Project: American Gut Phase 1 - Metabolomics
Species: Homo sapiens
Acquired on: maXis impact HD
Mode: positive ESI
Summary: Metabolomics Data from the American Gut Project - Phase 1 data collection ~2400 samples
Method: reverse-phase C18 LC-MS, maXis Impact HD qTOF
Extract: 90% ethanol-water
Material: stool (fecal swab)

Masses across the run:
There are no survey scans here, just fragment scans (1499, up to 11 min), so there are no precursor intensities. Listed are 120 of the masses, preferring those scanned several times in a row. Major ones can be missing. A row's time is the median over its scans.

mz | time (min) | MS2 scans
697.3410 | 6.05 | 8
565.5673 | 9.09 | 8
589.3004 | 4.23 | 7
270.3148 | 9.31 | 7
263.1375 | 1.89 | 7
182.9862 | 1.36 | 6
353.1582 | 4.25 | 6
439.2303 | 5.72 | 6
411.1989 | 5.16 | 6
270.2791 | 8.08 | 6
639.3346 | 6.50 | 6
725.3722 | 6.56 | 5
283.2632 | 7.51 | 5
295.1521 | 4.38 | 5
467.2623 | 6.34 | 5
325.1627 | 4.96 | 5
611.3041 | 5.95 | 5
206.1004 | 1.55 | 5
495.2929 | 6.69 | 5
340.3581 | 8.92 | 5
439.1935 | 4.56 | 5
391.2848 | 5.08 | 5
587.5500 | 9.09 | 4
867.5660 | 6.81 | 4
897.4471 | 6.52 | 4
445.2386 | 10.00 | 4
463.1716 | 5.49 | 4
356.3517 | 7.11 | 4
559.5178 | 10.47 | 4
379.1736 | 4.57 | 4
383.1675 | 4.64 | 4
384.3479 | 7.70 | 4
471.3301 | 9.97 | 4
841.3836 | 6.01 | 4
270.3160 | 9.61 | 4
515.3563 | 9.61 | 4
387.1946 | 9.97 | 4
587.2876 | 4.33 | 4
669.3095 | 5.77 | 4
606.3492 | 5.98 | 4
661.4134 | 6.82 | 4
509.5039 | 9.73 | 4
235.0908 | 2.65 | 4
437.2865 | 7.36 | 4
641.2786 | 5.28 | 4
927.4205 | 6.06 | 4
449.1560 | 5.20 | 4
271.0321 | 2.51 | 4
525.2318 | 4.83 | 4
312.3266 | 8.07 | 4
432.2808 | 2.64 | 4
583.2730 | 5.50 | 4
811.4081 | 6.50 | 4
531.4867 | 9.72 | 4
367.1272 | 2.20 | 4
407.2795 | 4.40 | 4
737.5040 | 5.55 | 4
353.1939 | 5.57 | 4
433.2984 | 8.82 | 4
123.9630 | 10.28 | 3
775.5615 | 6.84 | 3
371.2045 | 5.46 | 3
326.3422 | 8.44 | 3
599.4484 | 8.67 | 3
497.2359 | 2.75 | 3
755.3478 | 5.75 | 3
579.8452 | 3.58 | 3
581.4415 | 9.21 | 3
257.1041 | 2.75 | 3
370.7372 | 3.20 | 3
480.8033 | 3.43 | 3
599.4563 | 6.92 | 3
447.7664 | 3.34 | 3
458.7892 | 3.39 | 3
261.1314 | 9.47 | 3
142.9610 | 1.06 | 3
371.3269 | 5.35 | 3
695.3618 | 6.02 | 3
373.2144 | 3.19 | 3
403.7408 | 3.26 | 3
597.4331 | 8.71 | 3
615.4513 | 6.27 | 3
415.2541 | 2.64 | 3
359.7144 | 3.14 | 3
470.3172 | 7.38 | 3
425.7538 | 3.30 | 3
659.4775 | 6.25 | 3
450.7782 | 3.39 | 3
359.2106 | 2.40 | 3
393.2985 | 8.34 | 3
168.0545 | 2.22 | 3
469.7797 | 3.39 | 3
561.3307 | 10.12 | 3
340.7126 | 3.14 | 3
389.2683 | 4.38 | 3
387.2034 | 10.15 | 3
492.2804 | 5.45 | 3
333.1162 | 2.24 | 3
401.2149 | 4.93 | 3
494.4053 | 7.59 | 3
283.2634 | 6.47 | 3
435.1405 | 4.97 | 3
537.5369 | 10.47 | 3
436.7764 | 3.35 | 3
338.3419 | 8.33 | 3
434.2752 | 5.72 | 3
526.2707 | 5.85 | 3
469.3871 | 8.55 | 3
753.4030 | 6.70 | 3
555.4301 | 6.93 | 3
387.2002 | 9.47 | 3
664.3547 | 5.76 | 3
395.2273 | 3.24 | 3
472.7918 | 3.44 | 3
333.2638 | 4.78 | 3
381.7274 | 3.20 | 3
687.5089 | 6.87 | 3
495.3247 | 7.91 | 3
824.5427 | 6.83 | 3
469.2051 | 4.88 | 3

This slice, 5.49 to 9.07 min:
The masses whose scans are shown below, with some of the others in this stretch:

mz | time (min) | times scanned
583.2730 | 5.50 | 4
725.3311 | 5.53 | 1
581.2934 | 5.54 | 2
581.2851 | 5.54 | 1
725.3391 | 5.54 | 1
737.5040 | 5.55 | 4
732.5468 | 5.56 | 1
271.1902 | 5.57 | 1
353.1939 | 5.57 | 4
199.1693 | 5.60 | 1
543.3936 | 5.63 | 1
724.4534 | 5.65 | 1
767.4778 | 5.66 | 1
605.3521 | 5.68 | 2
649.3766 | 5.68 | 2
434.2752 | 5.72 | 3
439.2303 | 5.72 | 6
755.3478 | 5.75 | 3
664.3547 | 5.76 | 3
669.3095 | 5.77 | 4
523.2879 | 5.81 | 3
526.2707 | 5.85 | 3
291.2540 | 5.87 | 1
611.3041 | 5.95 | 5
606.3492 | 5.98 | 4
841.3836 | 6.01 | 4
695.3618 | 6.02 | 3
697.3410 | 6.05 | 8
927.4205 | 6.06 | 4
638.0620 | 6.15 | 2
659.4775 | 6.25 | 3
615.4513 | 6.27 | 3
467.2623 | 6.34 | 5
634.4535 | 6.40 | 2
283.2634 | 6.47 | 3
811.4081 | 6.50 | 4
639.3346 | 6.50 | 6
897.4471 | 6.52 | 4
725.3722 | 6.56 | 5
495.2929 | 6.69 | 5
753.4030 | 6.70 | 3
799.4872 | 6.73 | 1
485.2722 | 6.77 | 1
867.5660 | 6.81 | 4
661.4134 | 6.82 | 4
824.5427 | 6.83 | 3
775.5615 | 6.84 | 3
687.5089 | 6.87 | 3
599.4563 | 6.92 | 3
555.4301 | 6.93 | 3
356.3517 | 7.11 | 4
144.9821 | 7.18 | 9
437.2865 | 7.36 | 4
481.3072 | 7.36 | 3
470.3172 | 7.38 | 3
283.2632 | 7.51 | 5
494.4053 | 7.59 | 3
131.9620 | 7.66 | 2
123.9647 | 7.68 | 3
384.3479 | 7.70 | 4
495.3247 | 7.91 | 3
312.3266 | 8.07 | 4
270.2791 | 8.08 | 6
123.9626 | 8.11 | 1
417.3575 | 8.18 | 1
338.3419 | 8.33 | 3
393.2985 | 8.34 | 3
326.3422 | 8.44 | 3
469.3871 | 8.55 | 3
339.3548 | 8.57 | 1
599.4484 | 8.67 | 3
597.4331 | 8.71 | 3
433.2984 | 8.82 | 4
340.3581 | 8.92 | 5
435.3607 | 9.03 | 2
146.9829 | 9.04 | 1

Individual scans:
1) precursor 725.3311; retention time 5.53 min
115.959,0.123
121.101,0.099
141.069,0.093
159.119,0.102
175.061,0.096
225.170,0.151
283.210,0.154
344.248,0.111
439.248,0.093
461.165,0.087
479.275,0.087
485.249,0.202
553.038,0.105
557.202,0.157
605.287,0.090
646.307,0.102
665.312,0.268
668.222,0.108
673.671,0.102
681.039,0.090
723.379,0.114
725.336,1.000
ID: Ion formula probably C34H54NaO15+. This scan alone may not settle the call.

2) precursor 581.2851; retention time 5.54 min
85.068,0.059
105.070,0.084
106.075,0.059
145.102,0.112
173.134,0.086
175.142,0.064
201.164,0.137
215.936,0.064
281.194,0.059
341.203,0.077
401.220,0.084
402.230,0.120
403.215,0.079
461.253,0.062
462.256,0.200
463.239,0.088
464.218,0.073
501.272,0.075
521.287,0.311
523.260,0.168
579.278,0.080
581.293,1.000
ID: Neutral losses: C6H12O6 to 401.220. Fragments with one fitting formula: 145.102 C11H13+, 105.070 C8H9+.

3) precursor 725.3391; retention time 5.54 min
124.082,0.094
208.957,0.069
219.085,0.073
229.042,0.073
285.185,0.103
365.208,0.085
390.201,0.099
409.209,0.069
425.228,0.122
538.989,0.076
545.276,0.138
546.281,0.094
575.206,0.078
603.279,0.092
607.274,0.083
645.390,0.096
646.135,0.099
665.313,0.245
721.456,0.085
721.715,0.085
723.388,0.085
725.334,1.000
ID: Ion formula probably C34H54NaO15+. This scan alone may not settle the call.

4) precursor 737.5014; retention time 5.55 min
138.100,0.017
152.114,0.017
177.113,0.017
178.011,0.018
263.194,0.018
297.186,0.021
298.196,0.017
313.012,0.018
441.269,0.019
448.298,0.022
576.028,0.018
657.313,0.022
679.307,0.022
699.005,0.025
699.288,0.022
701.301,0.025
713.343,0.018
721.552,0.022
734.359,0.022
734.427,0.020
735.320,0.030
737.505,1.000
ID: Ion formula C36H74NaO13+; adduct and structure open. This ion alone may not settle the call.

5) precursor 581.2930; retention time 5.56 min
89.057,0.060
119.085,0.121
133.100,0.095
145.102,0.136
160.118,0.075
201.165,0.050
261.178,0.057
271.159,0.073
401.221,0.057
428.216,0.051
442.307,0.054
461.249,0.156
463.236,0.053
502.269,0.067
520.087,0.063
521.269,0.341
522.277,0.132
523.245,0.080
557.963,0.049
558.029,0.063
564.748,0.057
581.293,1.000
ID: Ion formula probably C28H46NaO11+. This scan alone may not settle the call.

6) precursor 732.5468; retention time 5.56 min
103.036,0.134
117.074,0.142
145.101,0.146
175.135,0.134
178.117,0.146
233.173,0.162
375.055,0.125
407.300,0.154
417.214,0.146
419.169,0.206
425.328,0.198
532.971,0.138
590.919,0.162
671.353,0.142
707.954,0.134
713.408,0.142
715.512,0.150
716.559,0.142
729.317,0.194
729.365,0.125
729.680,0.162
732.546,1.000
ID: Ion formula probably C36H78NO13+. This scan alone may not settle the call. Some main peaks are unassigned, so the spectrum may be mixed.

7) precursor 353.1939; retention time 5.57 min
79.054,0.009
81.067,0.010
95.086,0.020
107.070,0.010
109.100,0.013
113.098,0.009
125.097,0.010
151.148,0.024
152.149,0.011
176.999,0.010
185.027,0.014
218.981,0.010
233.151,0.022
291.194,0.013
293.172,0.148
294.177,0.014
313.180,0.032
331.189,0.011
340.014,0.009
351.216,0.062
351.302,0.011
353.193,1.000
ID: Ion C17H30NaO6+, likely [M+Na]+ of C17H30O6; structure open. (p = 0.93).
Candidates for C17H30O6 [M+Na]+, with the chance of each:
- (3,7-diacetyloxy-2,8-dimethylnonan-5-yl) acetate, CC(=O)OC(CC(OC(C)=O)C(C)C)CC(OC(C)=O)C(C)C: 11%
- 2,2-bis(acetyloxymethyl)nonyl acetate, CCCCCCCC(COC(C)=O)(COC(C)=O)COC(C)=O: 11%
- not listed: 78%
Peak formulas, by exact mass:
- 79.054 C6H7+
- 95.086 C7H11+
- 107.070 C4H11O3+
- 109.100 C8H13+
- 125.097 C8H13O+
- 151.148 C11H19+
- 233.151 C13H22NaO2+
- 291.194 C16H28NaO3+ (loss of CH2O3)
- 293.172 C15H26NaO4+ (loss of C2H4O2)
- 353.193 C17H30NaO6+ precursor

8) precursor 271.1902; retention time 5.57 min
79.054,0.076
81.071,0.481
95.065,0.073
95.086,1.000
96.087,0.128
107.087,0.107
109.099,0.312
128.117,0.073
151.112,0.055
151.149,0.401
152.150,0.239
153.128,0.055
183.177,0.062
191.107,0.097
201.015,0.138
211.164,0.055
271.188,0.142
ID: Ion C15H27O4+, likely [M+H]+ of C15H26O4; structure open. This scan alone may not settle the call. (p = 0.88).
Peak formulas, by exact mass:
- 79.054 C6H7+
- 81.071 C6H9+
- 95.086 C7H11+
- 151.112 C10H15O+
- 153.128 C10H17O+
- 191.107 C12H15O2+
- 271.188 C15H27O4+ precursor

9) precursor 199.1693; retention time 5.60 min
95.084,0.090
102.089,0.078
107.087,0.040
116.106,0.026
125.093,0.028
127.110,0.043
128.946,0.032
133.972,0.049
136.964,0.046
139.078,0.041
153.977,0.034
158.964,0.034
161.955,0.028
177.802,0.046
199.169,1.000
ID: Ion C12H23O2+, likely [M+H]+ of C12H22O2; structure open.

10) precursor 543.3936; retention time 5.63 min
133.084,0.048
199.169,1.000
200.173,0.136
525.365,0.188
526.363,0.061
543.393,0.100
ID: Ion formula probably C36H51N2O2+. This ion alone may not settle the call. (p = 0.59).
Peak formulas, by exact mass:
- 199.169 C12H23O2+
- 543.393 C36H51N2O2+ precursor

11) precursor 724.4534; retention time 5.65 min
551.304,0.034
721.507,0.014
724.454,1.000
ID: Ion formula probably C34H68NaO14+. The selected precursor is its M+1 isotope peak. (p = 0.59)

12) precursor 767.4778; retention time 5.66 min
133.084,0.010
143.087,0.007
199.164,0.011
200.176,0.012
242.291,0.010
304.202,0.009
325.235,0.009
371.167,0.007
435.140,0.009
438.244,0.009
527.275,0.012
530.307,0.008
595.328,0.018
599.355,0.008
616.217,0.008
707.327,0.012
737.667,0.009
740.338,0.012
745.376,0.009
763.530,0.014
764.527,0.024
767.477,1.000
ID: Ion formula probably C36H72NaO15+. This scan alone may not settle the call.

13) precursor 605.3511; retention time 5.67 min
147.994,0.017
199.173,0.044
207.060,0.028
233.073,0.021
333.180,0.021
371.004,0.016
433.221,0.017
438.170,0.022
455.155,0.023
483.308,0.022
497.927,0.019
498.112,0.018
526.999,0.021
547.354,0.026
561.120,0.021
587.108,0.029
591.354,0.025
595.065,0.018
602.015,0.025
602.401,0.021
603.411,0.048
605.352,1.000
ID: Ion formula probably C28H54NaO12+. This scan alone may not settle the call.

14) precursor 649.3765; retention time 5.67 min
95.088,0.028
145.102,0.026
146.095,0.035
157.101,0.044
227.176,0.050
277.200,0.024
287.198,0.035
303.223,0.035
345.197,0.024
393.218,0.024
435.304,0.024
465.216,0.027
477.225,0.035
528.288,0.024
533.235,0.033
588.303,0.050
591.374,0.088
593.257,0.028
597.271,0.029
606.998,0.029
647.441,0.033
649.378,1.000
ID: Ion formula probably C30H58NaO13+. This scan alone may not settle the call.

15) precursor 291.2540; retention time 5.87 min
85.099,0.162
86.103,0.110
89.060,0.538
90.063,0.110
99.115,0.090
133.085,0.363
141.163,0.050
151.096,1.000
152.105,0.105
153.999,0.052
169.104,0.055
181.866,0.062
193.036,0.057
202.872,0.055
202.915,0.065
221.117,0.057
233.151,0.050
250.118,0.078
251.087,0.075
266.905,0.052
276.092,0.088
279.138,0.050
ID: Ion C16H35O4+, likely [M+H]+ of C16H34O4; structure open. (p = 0.91).
Candidates for C16H34O4 [M+H]+, with the chance of each:
- 2-[2-(2-decoxyethoxy)ethoxy]ethanol, CCCCCCCCCCOCCOCCOCCO: 38%
- 2-[2-[2-(3-methylnonoxy)ethoxy]ethoxy]ethanol, CCCCCCC(C)CCOCCOCCOCCO: 3%
- not listed: 59%
Peak formulas, by exact mass:
- 141.163 C10H21+
- 151.096 C6H15O4+

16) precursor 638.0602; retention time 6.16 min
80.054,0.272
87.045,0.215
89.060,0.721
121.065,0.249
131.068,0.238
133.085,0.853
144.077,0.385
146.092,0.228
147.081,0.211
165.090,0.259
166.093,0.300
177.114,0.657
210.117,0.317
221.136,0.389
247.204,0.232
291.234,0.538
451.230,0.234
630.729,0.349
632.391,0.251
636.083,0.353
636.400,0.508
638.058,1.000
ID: Best formula C18H16FN7O18 as [M+H]+; not identified further.
Peak formulas, by exact mass:
- 87.045 C4H7O2+
- 89.060 C4H9O2+
- 144.077 C5H10N3O2+
- 638.058 C18H17FN7O18+ precursor

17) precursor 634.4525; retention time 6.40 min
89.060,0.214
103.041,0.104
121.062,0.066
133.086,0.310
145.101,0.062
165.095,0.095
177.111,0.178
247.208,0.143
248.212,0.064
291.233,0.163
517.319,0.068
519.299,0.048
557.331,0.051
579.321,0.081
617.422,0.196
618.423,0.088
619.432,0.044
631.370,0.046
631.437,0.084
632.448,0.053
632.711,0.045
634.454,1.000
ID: Ion formula C33H64NO10+; adduct and structure open. (p = 0.95).
Peak formulas, by exact mass:
- 89.060 C4H9O2+
- 133.086 C6H13O3+
- 145.101 C11H13+
- 177.111 C8H17O4+
- 291.233 C19H31O2+
- 617.422 C33H61O10+ (loss of NH3)
- 634.454 C33H64NO10+ precursor

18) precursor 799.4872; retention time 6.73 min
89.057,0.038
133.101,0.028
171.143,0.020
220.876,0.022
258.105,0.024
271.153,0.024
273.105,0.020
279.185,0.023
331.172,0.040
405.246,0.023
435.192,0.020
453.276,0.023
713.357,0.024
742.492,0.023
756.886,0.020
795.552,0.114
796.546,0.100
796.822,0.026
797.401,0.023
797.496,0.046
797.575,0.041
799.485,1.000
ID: Fragments with one fitting formula: 133.101 C10H13+.

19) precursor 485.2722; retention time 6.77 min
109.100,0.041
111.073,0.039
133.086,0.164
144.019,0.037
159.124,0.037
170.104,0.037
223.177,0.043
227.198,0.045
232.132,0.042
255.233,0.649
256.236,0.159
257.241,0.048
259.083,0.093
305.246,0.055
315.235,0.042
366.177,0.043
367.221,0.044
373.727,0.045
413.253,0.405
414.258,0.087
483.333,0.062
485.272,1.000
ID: Fragments with one fitting formula: 159.124 C6H15N4O+.

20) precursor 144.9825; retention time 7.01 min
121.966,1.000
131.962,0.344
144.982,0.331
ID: Likely inorganic or metal-containing ion. (p = 0.80)

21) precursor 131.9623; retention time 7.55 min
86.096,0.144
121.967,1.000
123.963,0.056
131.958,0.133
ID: Likely inorganic or metal-containing ion. (p = 0.80)

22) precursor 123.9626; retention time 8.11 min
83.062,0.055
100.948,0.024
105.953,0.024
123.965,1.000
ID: Likely inorganic or metal-containing ion. (p = 0.80)

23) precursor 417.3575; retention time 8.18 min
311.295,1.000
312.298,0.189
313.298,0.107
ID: Ion C24H49O5+, likely [M+H]+ of C24H48O5; structure open. (p = 0.95).
Candidates for C24H48O5 [M+H]+, with the chance of each:
- 2-[2-(2-hydroxyethoxy)ethoxy]ethyl octadecanoate, CCCCCCCCCCCCCCCCCC(=O)OCCOCCOCCO: 49%
- 2-[2-(2-hydroxyethoxy)ethoxy]ethyl 16-methylheptadecanoate, CC(C)CCCCCCCCCCCCCCC(=O)OCCOCCOCCO: 4%
- not listed: 47%
Peak formulas, by exact mass:
- 311.295 C20H39O2+

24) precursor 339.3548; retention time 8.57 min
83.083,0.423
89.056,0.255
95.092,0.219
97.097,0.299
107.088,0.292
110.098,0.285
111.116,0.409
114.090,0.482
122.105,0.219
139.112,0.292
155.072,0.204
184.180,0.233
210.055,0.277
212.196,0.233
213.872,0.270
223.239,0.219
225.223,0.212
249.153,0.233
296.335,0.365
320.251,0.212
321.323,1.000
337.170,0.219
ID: Fragments with one fitting formula: 139.112 C9H15O+, 111.116 C8H15+.

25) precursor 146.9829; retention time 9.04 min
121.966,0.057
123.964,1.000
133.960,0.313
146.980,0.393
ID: Likely inorganic or metal-containing ion. (p = 0.80)

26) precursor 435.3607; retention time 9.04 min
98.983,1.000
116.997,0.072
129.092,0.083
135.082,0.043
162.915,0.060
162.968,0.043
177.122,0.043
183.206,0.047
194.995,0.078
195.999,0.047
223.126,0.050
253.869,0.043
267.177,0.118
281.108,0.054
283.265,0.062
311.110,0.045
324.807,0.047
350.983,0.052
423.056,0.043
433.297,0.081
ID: Tentatively Tris(2-ethylhexyl)phosphate, CCCCC(CC)COP(=O)(OCC(CC)CCCC)OCC(CC)CCCC or a related isomer (C24H51O4P, [M+H]+). This scan alone may not settle the call. (p = 0.56).
Candidates for C24H51O4P [M+H]+, with the chance of each:
- Tris(2-ethylhexyl)phosphate, CCCCC(CC)COP(=O)(OCC(CC)CCCC)OCC(CC)CCCC: 31%
- not listed: 69%
Peak formulas, by exact mass:
- 98.983 H4O4P+

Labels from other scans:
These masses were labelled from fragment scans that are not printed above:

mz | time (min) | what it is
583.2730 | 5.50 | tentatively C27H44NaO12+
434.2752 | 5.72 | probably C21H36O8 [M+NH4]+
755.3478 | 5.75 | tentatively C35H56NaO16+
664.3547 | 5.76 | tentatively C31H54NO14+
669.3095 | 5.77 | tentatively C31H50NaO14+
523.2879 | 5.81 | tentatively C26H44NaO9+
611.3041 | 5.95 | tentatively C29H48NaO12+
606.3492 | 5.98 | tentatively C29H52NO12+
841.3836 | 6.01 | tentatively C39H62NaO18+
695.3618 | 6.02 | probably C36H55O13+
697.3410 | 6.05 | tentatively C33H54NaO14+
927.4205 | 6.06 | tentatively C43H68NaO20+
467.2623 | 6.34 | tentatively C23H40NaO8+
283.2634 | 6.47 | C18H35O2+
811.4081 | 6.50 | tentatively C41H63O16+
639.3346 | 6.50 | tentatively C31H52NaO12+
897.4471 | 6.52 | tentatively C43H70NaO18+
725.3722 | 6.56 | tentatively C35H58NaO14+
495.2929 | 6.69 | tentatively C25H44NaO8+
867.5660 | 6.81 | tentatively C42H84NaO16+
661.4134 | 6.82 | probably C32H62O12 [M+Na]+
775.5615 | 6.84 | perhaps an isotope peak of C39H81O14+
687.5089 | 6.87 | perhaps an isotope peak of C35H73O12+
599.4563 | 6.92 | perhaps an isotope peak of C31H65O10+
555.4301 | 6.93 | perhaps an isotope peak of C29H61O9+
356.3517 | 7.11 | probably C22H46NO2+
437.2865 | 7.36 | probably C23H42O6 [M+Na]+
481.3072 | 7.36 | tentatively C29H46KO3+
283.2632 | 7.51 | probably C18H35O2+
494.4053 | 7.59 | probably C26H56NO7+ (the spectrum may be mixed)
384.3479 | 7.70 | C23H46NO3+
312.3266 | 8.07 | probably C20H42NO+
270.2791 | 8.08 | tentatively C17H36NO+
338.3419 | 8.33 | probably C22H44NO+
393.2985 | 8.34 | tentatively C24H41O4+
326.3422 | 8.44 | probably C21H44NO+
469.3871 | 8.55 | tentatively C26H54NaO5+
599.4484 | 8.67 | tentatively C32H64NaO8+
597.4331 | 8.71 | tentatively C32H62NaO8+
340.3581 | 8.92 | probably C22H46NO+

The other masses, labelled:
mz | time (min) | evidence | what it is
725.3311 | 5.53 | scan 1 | tentatively C34H54NaO15+
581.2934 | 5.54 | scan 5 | tentatively C28H46NaO11+
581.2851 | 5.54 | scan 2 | unknown
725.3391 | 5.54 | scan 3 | tentatively C34H54NaO15+
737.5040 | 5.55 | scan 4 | probably C36H74NaO13+
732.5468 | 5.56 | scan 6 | tentatively C36H78NO13+ (the spectrum may be mixed)
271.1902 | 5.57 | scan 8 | probably C15H26O4 [M+H]+
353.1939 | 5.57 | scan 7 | probably C17H30O6 [M+Na]+
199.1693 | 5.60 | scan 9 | probably C12H22O2 [M+H]+
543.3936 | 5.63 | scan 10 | tentatively C36H51N2O2+
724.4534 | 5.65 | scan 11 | perhaps an isotope peak of C34H68NaO14+
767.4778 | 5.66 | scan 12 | tentatively C36H72NaO15+
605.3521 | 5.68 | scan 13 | tentatively C28H54NaO12+
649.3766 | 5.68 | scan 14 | tentatively C30H58NaO13+
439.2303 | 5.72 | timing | probably [M+Na]+ of the molecule that gives 434.2752 (C21H36O8)
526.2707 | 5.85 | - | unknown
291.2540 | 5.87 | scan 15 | probably C16H34O4 [M+H]+
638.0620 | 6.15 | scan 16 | probably C18H16FN7O18 [M+H]+
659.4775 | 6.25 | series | likely an ethoxylated polymer, one of a series 44.026 Da apart in neutral mass
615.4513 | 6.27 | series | likely an ethoxylated polymer, one of a series 44.026 Da apart in neutral mass
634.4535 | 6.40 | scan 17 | C33H64NO10+, in a PEG-type series, so probably a contaminant
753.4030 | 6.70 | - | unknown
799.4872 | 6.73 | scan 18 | unknown
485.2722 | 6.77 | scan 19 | unknown
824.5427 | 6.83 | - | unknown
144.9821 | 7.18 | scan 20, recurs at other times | probably an inorganic or metal-containing ion (perhaps background, or a peak's tail)
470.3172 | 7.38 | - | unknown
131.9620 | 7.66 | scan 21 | probably an inorganic or metal-containing ion
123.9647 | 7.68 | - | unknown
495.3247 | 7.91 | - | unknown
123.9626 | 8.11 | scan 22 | probably an inorganic or metal-containing ion
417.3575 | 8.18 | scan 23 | probably C24H48O5 [M+H]+
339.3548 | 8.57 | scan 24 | unknown
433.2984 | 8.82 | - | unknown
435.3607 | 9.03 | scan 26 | tentatively Tris(2-ethylhexyl)phosphate or an isomer, C24H51O4P [M+H]+, usually a lab contaminant
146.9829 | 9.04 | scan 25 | probably an inorganic or metal-containing ion

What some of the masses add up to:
- At 5.72 min, 2 masses probably come from one molecule, C21H36O8: 434.2752 [M+NH4]+ and 439.2303 [M+Na]+.